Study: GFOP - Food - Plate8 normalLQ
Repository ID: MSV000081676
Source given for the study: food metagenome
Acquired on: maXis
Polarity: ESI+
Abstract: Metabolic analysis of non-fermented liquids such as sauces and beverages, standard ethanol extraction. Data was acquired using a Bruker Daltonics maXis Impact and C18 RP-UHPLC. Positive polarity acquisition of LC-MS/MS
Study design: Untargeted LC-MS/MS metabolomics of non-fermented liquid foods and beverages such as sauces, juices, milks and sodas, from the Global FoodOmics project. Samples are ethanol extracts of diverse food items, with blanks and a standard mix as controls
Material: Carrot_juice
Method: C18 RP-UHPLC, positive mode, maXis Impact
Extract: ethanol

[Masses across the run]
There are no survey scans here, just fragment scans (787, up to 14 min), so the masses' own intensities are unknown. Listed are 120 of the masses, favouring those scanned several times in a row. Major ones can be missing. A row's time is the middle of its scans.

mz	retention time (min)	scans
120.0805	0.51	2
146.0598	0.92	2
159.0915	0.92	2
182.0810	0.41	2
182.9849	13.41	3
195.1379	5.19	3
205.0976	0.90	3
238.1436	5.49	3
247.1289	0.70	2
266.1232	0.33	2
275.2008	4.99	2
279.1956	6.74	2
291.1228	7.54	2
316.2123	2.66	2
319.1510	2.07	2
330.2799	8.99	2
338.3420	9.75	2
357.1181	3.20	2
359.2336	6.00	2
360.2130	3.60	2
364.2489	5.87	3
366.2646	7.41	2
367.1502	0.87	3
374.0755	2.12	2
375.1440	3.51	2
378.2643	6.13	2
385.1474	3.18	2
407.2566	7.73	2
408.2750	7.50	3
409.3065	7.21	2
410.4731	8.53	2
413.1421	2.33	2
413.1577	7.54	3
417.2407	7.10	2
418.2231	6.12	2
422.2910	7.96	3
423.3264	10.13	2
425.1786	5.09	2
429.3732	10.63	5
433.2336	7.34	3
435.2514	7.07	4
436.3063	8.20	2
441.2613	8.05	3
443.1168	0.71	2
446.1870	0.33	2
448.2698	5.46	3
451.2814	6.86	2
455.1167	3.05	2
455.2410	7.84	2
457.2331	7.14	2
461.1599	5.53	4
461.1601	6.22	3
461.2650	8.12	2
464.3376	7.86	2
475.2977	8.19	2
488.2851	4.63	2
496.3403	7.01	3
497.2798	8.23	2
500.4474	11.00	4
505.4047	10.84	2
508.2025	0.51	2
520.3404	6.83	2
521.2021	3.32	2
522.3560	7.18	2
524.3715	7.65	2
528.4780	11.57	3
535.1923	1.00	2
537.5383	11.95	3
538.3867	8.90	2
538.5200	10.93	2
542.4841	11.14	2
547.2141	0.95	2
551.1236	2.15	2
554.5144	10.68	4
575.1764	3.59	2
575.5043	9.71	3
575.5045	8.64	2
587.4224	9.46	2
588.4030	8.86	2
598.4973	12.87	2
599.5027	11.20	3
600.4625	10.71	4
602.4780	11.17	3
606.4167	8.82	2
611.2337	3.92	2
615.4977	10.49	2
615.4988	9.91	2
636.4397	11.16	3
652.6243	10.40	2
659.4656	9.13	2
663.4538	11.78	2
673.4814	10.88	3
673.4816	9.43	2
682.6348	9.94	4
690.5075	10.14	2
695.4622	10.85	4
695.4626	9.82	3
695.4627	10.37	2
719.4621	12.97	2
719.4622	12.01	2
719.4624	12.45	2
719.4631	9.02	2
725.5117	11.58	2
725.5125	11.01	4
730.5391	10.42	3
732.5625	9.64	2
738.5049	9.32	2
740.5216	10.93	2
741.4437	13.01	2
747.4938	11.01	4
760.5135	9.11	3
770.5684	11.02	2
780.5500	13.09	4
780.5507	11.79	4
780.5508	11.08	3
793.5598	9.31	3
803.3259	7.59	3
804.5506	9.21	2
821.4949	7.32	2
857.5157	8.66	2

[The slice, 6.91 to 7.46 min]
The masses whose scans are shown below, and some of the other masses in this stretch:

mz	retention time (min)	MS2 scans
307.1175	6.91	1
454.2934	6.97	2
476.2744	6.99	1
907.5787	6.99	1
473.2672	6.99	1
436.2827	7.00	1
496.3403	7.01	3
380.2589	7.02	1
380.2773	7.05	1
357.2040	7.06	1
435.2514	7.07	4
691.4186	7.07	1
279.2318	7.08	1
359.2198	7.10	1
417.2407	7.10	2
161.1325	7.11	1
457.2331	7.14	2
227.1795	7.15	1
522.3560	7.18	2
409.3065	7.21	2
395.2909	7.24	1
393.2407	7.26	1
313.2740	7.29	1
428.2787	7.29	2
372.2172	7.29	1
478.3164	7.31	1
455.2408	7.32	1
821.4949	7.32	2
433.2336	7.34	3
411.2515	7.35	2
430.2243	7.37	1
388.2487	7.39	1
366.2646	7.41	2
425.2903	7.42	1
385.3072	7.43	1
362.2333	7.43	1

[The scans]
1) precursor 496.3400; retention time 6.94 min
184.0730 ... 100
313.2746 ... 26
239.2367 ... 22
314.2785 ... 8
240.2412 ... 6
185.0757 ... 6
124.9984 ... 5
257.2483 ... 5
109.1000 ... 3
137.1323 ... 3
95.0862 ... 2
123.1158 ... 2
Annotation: Composition C24H51NO7P+; not identified further. Class: Glycerophospholipids.
Peaks: 184.0730: C5H15NO4P+; 239.2367: C16H31O+; 257.2483: C16H33O2+; 313.2746: C19H37O3+ (C5H14NO4P lost)

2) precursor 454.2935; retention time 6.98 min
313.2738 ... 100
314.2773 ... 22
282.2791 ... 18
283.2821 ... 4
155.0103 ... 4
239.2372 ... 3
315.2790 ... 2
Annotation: Lipid: LPE 16:0 (C21H44NO7P, [M+H]+).
Peaks: 282.2791: C18H36NO+ (C3H9O6P lost); 313.2738: C19H37O3+ (C2H8NO4P lost)

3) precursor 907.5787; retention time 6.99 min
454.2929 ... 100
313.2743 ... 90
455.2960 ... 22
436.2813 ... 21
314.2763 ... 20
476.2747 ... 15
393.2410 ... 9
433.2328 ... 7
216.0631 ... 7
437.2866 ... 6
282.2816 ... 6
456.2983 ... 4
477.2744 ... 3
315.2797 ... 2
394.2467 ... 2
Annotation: Elutes with scan 2, and together they fit one molecule, C21H44NO7P, as [M+H]+ there and [2M+H]+ here. The ion is then C42H89N2O14P2+.
Peaks: 216.0631: C5H15NO6P+; 313.2743: C19H37O3+; 436.2813: C21H43NO6P+

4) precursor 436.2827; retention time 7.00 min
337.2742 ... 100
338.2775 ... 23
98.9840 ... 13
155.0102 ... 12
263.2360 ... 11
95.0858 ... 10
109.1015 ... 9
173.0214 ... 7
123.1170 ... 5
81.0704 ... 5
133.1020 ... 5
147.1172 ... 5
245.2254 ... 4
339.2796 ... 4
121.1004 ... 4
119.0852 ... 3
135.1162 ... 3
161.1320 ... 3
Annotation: Tentatively the lipid PE O-16:0 (C21H44NO7P, [M+H-H2O]+). This ion alone may not settle the call.
Peaks: 81.0704: C6H9+; 95.0858: C7H11+; 98.9840: H4O4P+; 109.1015: C8H13+; 123.1170: C9H15+; 133.1020: C10H13+; 147.1172: C11H15+; 155.0102: C3H8O5P+; 173.0214: C3H10O6P+; 245.2254: C18H29+; 263.2360: C18H31O+; 337.2742: C21H37O3+

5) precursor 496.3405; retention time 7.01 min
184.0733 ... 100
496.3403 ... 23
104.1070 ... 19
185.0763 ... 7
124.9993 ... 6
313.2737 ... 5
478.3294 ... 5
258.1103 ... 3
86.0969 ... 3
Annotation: lysophosphatidylcholine; LPC 16:0; C24H50NO7P; [M+H]+.
Peaks: 104.1070: C5H14NO+; 124.9993: C2H6O4P+; 184.0733: C5H15NO4P+; 313.2737: C19H37O3+ (C5H14NO4P lost); 478.3294: C24H49NO6P+ (H2O lost); 496.3403: C24H51NO7P+ (precursor)

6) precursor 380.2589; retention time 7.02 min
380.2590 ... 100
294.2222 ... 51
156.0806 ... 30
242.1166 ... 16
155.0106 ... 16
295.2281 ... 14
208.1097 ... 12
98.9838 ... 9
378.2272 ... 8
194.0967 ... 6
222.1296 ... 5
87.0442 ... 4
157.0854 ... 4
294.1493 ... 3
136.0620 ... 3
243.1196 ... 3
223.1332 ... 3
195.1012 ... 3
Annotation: C25H34NO2+; most likely C25H33NO2 as [M+H]+. No structure assigned.
Peaks: 87.0442: C4H7O2+; 156.0806: C11H10N+; 194.0967: C14H12N+ (C11H22O2 lost); 242.1166: C15H16NO2+ (C10H18 lost); 294.1493: C19H20NO2+ (C6H14 lost); 294.2222: C21H28N+ (C4H6O2 lost); 380.2590: C25H34NO2+ (precursor)

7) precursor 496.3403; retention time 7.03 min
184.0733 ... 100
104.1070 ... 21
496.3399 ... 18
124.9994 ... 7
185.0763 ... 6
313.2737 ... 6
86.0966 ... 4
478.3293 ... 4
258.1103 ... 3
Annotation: [M+H]+ of LPC 16:0, C24H50NO7P (rule-based lipid annotation). The spectrum gives chain length, not branching or attachment site.
Peaks: 86.0966: C5H12N+; 104.1070: C5H14NO+; 124.9994: C2H6O4P+; 184.0733: C5H15NO4P+; 313.2737: C19H37O3+ (C5H14NO4P lost); 478.3293: C24H49NO6P+ (H2O lost); 496.3399: C24H51NO7P+ (precursor)

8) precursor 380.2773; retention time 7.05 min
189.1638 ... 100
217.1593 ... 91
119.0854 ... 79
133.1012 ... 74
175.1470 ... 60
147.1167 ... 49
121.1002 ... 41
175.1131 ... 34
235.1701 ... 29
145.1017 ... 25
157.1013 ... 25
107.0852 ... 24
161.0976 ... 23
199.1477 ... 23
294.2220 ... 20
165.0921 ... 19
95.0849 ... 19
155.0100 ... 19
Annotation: Composition C22H38NO4+; not identified further.
Peaks: 95.0849: C7H11+; 107.0852: C8H11+; 119.0854: C9H11+; 121.1002: C9H13+; 133.1012: C10H13+; 145.1017: C11H13+; 147.1167: C11H15+; 157.1013: C12H13+; 175.1470: C13H19+; 189.1638: C14H21+ (C8H17NO4 lost); 199.1477: C15H19+; 217.1593: C15H21O+ (C7H17NO3 lost); 235.1701: C15H23O2+ (C7H15NO2 lost); 294.2220: C21H28N+

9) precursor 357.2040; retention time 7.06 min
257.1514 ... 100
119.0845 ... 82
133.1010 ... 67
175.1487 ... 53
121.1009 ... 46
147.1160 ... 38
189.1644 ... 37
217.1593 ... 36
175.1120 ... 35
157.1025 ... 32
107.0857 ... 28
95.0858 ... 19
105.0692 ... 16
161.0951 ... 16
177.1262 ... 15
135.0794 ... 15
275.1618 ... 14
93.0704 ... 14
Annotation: C20H30NaO4+; most likely C20H30O4 as [M+Na]+. No structure assigned.
Peaks: 93.0704: C7H9+; 95.0858: C7H11+; 105.0692: C8H9+; 107.0857: C8H11+; 119.0845: C9H11+; 121.1009: C9H13+; 133.1010: C10H13+; 135.0794: C9H11O+; 147.1160: C11H15+; 161.0951: C11H13O+ (C9H17NaO3 lost); 175.1120: C12H15O+ (C8H15NaO3 lost); 175.1487: C13H19+ (C7H11NaO4 lost); 189.1644: C14H21+ (C6H9NaO4 lost); 217.1593: C15H21O+ (C5H9NaO3 lost); 257.1514: C15H22NaO2+ (C5H8O2 lost); 275.1618: C15H24NaO3+ (C5H6O lost)
Chance of each structure for C20H30O4 [M+Na]+: Crispanone, CC=C(C)C(=O)OC1C=C(C)CCC2(O)C(C(C)C)CC(=O)C12C, p=18%; Lapidine, CC=C(C)C(=O)OC1CC(C)=CC(=O)C2(C)CCC(O)(C(C)C)C12, p=9%; other, p=73%

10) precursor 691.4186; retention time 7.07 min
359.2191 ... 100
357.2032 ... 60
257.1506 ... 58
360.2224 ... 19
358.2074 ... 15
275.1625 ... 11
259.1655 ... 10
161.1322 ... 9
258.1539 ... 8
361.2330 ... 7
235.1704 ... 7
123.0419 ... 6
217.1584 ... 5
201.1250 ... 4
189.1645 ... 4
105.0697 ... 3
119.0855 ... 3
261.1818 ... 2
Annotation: Elutes with scan 9, and together they fit one molecule, C20H30O4, as [M+Na]+ there and [2M+Na]+ here. That would make the ion C40H60NaO8+.
Peaks: 123.0419: C5H8NaO2+; 161.1322: C12H17+; 201.1250: C12H18NaO+; 217.1584: C15H21O+; 257.1506: C15H22NaO2+; 259.1655: C15H24NaO2+; 275.1625: C15H24NaO3+; 357.2032: C20H30NaO4+; 359.2191: C20H32NaO4+; 361.2330: C20H34NaO4+

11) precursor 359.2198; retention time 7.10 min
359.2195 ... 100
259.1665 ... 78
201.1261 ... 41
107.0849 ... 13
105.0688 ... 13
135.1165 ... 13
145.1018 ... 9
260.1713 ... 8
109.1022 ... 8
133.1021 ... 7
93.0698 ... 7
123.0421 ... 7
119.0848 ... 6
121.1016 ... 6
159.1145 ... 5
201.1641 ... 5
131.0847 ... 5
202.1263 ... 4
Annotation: C20H32NaO4+; most likely C20H32O4 as [M+Na]+. No structure assigned. Class: Prenol lipids.
Peaks: 93.0698: C7H9+; 105.0688: C8H9+; 107.0849: C8H11+; 119.0848: C9H11+; 121.1016: C9H13+; 123.0421: C5H8NaO2+; 131.0847: C10H11+; 135.1165: C10H15+; 145.1018: C11H13+; 201.1641: C15H21+ (C5H11NaO4 lost); 259.1665: C15H24NaO2+ (C5H8O2 lost); 359.2195: C20H32NaO4+ (precursor)

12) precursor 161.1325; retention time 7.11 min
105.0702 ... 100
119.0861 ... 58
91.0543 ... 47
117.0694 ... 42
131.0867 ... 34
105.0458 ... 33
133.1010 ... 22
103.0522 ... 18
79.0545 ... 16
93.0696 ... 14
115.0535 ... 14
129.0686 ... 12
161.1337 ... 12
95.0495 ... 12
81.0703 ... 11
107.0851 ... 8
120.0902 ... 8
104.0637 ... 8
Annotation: Composition C12H17+; not identified further.
Peaks: 79.0545: C6H7+ (C6H10 lost); 81.0703: C6H9+ (C6H8 lost); 91.0543: C7H7+ (C5H10 lost); 93.0696: C7H9+ (C5H8 lost); 105.0702: C8H9+ (C4H8 lost); 107.0851: C8H11+ (C4H6 lost); 117.0694: C9H9+ (C3H8 lost); 119.0861: C9H11+ (C3H6 lost); 133.1010: C10H13+ (C2H4 lost); 161.1337: C12H17+ (precursor)
Chance of each structure for C12H18O [M+H-H2O]+: 1-ethenyl-2-methyl-5-prop-1-en-2-ylcyclohex-2-en-1-ol, C=CC1(O)CC(C(=C)C)CC=C1C, p=19%; other, p=81%

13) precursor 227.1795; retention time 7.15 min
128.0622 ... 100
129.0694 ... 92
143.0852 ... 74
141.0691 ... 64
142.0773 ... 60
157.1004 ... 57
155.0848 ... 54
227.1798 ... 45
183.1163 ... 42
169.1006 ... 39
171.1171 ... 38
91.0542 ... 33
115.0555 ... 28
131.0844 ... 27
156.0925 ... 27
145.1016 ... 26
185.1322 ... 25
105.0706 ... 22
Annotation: Composition C17H23+; not identified further.
Peaks: 91.0542: C7H7+ (C10H16 lost); 105.0706: C8H9+ (C9H14 lost); 128.0622: C10H8+•; 129.0694: C10H9+ (C7H14 lost); 141.0691: C11H9+ (C6H14 lost); 142.0773: C11H10+•; 143.0852: C11H11+ (C6H12 lost); 145.1016: C11H13+ (C6H10 lost); 155.0848: C12H11+ (C5H12 lost); 156.0925: C12H12+•; 157.1004: C12H13+ (C5H10 lost); 169.1006: C13H13+ (C4H10 lost); 171.1171: C13H15+ (C4H8 lost); 183.1163: C14H15+ (C3H8 lost); 185.1322: C14H17+ (C3H6 lost); 227.1798: C17H23+ (precursor)

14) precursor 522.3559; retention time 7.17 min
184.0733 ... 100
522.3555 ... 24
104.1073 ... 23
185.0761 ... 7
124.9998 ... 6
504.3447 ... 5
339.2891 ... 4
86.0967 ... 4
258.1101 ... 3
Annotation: [M+H]+ of LPC 18:1, C26H52NO7P (rule-based lipid annotation).
Peaks: 86.0967: C5H12N+; 104.1073: C5H14NO+; 124.9998: C2H6O4P+; 184.0733: C5H15NO4P+; 339.2891: C21H39O3+ (C5H14NO4P lost); 504.3447: C26H51NO6P+ (H2O lost); 522.3555: C26H53NO7P+ (precursor)

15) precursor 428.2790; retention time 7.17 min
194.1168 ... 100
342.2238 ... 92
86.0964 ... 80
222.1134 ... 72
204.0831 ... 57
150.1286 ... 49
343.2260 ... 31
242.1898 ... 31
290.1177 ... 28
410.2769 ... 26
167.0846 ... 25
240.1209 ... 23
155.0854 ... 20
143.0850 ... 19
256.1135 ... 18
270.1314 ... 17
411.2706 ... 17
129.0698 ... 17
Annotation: Small ions: 155.0854 C12H11+, 143.0850 C11H11+, 129.0698 C10H9+, 86.0964 C5H12N+. Formula: undetermined. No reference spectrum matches.

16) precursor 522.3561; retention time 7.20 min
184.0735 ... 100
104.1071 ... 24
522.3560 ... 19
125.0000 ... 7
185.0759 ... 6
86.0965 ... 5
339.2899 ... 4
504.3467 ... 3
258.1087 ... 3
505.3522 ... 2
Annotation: Lipid: LPC 18:1 (C26H52NO7P, [M+H]+).
Peaks: 86.0965: C5H12N+; 104.1071: C5H14NO+; 125.0000: C2H6O4P+; 184.0735: C5H15NO4P+; 339.2899: C21H39O3+ (C5H14NO4P lost); 522.3560: C26H53NO7P+ (precursor)

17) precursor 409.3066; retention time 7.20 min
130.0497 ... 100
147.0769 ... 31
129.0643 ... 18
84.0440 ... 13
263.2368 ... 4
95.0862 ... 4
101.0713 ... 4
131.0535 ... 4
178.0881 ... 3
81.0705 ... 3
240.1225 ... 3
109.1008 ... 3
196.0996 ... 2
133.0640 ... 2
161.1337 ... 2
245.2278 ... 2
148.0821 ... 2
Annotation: Tentatively the lipid FA 18:2 amide of glutamine (C23H40N2O4, [M+H]+).
Peaks: 84.0440: C4H6NO+; 130.0497: C5H8NO3+; 147.0769: C5H11N2O3+; 263.2368: C18H31O+ (C5H10N2O3 lost)

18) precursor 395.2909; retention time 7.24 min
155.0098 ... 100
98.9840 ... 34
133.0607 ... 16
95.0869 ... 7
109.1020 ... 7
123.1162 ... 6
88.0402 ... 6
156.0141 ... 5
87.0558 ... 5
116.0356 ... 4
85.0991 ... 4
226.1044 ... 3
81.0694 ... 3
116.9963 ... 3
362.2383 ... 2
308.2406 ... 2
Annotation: Small ions: 123.1162 C9H15+. Ranked ion formulas (unconfirmed): C20H44O5P+ 0.10. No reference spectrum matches.

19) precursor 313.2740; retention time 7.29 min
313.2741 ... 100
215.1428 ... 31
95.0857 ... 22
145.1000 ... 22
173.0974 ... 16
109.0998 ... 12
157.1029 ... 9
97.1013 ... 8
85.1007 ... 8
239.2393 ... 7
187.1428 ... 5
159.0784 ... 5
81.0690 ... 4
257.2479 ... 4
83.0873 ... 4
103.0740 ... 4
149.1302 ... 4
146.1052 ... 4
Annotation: Ion formula probably C19H37O3+.

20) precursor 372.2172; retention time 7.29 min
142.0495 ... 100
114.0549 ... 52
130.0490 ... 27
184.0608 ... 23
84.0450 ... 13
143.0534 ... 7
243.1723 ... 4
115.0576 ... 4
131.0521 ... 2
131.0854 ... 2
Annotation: Ion formula probably C22H30NO4+.
Peaks: 84.0450: C4H6NO+; 114.0549: C5H8NO2+; 130.0490: C5H8NO3+; 142.0495: C6H8NO3+; 184.0608: C8H10NO4+ (C14H20 lost)

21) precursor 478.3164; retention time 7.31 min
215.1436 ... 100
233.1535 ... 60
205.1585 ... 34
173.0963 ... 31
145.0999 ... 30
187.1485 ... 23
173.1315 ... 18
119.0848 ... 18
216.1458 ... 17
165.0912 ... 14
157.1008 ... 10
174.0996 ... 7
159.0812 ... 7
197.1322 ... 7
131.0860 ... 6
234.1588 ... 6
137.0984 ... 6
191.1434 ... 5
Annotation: C27H44NO6+; most likely C27H40O6 as [M+NH4]+. No structure assigned.
Peaks: 119.0848: C9H11+; 131.0860: C10H11+; 157.1008: C12H13+; 159.0812: C11H11O+; 165.0912: C10H13O2+; 173.0963: C12H13O+; 173.1315: C13H17+; 187.1485: C14H19+; 191.1434: C13H19O+; 197.1322: C15H17+; 205.1585: C14H21O+; 215.1436: C15H19O+; 233.1535: C15H21O2+

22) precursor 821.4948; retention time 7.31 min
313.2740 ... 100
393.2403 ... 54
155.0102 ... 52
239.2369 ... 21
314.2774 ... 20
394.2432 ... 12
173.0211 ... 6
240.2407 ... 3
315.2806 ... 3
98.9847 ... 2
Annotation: Ion formula probably C38H79O14P2+.
Peaks: 155.0102: C3H8O5P+; 173.0211: C3H10O6P+; 239.2369: C16H31O+; 313.2740: C19H37O3+

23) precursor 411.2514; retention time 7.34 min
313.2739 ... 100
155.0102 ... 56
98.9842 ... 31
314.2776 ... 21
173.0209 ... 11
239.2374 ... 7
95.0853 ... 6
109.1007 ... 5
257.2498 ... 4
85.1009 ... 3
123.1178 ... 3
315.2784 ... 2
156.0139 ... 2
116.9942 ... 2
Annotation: Likely the lipid LPA 16:0 (C19H39O7P, [M+H]+).
Peaks: 95.0853: C7H11+; 98.9842: H4O4P+; 109.1007: C8H13+; 155.0102: C3H8O5P+; 173.0209: C3H10O6P+; 239.2374: C16H31O+ (C3H9O6P lost); 313.2739: C19H37O3+ (H3PO4 lost)

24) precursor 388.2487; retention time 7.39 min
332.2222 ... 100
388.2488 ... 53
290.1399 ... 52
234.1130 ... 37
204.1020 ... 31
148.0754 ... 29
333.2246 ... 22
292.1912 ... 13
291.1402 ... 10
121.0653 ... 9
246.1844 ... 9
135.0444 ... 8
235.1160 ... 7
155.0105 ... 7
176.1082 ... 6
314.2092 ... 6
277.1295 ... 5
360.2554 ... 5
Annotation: Ion formula probably C23H34NO4+.
Peaks: 121.0653: C8H9O+; 135.0444: C8H7O2+; 148.0754: C9H10NO+; 204.1020: C12H14NO2+ (C11H20O2 lost); 234.1130: C13H16NO3+ (C10H18O lost); 246.1844: C16H24NO+ (C7H10O3 lost); 292.1912: C17H26NO3+ (C6H8O lost); 332.2222: C20H30NO3+ (C3H4O lost); 388.2488: C23H34NO4+ (precursor)

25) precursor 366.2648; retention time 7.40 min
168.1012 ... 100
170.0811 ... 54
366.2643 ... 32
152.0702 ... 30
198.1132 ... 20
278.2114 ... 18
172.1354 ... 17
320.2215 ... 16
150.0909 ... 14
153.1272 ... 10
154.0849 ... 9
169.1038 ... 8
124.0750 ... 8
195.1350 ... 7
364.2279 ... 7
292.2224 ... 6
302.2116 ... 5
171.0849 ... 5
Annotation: Composition C21H36NO4+; not identified further.
Peaks: 124.0750: C7H10NO+; 150.0909: C9H12NO+; 152.0702: C8H10NO2+; 153.1272: C10H17O+; 168.1012: C9H14NO2+ (C12H22O2 lost); 170.0811: C8H12NO3+ (C13H24O lost); 198.1132: C10H16NO3+ (C11H20O lost); 278.2114: C17H28NO2+ (C4H8O2 lost); 302.2116: C19H28NO2+; 320.2215: C19H30NO3+ (C2H6O lost); 366.2643: C21H36NO4+ (precursor)

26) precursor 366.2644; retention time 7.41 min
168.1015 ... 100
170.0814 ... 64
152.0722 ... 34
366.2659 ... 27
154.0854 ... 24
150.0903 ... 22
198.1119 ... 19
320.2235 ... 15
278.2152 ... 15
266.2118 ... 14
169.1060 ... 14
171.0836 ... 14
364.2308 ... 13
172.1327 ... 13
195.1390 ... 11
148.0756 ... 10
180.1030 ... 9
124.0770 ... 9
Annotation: Composition C21H36NO4+; not identified further.
Peaks: 148.0756: C9H10NO+; 150.0903: C9H12NO+; 154.0854: C8H12NO2+; 168.1015: C9H14NO2+ (C12H22O2 lost); 170.0814: C8H12NO3+ (C13H24O lost); 172.1327: C9H18NO2+ (C12H18O2 lost); 198.1119: C10H16NO3+ (C11H20O lost); 266.2118: C16H28NO2+ (C5H8O2 lost); 366.2659: C21H36NO4+ (precursor)

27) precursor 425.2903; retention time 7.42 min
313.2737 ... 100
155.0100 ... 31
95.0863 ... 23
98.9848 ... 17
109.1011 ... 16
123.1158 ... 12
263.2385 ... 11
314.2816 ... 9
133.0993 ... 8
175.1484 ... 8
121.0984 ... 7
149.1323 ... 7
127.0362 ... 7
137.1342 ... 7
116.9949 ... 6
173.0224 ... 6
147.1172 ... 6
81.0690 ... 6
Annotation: Small ions: 149.1323 C11H17+, 147.1172 C11H15+, 109.1011 C8H13+. Formula: undetermined. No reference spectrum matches.

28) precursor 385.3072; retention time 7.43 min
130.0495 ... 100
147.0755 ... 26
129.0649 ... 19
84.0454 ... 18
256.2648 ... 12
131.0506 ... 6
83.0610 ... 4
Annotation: Putatively Gln-C16:0 (C21H40N2O4, [M+H]+): CCCCCCCCCCCCCCCC(=O)NC(CCC(N)=O)C(=O)O Chain isomers are possible.
Peaks: 83.0610: C4H7N2+; 129.0649: C5H9N2O2+; 130.0495: C5H8NO3+; 147.0755: C5H11N2O3+

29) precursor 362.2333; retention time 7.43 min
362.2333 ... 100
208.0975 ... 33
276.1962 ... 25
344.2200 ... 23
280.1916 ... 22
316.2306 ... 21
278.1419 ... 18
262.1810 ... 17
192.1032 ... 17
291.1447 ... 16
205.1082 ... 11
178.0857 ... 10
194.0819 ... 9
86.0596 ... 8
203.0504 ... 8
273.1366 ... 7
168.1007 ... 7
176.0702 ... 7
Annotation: Ion formula probably C21H32NO4+.

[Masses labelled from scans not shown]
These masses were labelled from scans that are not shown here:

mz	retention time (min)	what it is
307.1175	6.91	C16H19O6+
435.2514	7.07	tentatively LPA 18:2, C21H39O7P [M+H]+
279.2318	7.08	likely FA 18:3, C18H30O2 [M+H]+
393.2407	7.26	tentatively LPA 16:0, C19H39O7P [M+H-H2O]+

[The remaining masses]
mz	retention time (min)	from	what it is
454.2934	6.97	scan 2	LPE 16:0, C21H44NO7P [M+H]+
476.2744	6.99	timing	probably [M+Na]+ of the molecule that gives 454.2934 (LPE 16:0)
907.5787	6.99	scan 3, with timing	probably [2M+H]+ of the molecule that gives 454.2934 (LPE 16:0)
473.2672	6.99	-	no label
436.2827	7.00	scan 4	tentatively PE O-16:0, C21H44NO7P [M+H-H2O]+
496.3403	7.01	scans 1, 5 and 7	LPC 16:0, C24H50NO7P [M+H]+
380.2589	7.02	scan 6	probably C25H33NO2 [M+H]+
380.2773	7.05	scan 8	C22H38NO4+
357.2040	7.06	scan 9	probably C20H30O4 [M+Na]+
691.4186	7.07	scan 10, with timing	probably [2M+Na]+ of the molecule that gives 357.2040 (C20H30O4)
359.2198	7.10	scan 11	probably C20H32O4 [M+Na]+
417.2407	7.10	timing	probably [M+H-H2O]+ of the molecule that gives 435.2514 (tentatively LPA 18:2)
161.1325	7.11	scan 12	C12H17+
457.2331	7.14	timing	probably [M+Na]+ of the molecule that gives 435.2514 (tentatively LPA 18:2)
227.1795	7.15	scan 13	C17H23+
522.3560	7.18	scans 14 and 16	LPC 18:1, C26H52NO7P [M+H]+
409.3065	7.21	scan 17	tentatively FA 18:2 amide of glutamine, C23H40N2O4 [M+H]+
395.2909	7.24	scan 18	no label
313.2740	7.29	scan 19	tentatively C19H37O3+
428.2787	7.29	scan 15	no label
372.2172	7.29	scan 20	tentatively C22H30NO4+
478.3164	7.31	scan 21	probably C27H40O6 [M+NH4]+
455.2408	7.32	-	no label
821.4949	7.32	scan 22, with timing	probably [2M+H]+ of the molecule that gives 411.2515 (likely LPA 16:0)
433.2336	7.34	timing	probably [M+Na]+ of the molecule that gives 411.2515 (likely LPA 16:0)
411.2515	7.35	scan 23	likely LPA 16:0, C19H39O7P [M+H]+
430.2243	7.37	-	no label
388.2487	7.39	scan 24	tentatively C23H34NO4+
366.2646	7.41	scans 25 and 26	C21H36NO4+
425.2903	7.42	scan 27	no label
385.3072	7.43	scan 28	putatively Gln-C16:0 or an isomer, C21H40N2O4 [M+H]+
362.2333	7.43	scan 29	tentatively C21H32NO4+

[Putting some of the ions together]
- At 6.97 min, 3 masses probably come from one molecule, LPE 16:0 (C21H44NO7P): 454.2934 [M+H]+, 476.2744 [M+Na]+ and 907.5787 [2M+H]+.
- At 7.06 min, 2 masses probably come from one molecule, C20H30O4: 357.2040 [M+Na]+ and 691.4186 [2M+Na]+.
- At 7.07 min, 3 masses probably come from one molecule, tentatively LPA 18:2 (C21H39O7P): 435.2514 [M+H]+, 457.2331 [M+Na]+ and 417.2407 [M+H-H2O]+.
- At 7.35 min, 3 masses probably come from one molecule, likely LPA 16:0 (C19H39O7P): 411.2515 [M+H]+, 433.2336 [M+Na]+ and 821.4949 [2M+H]+.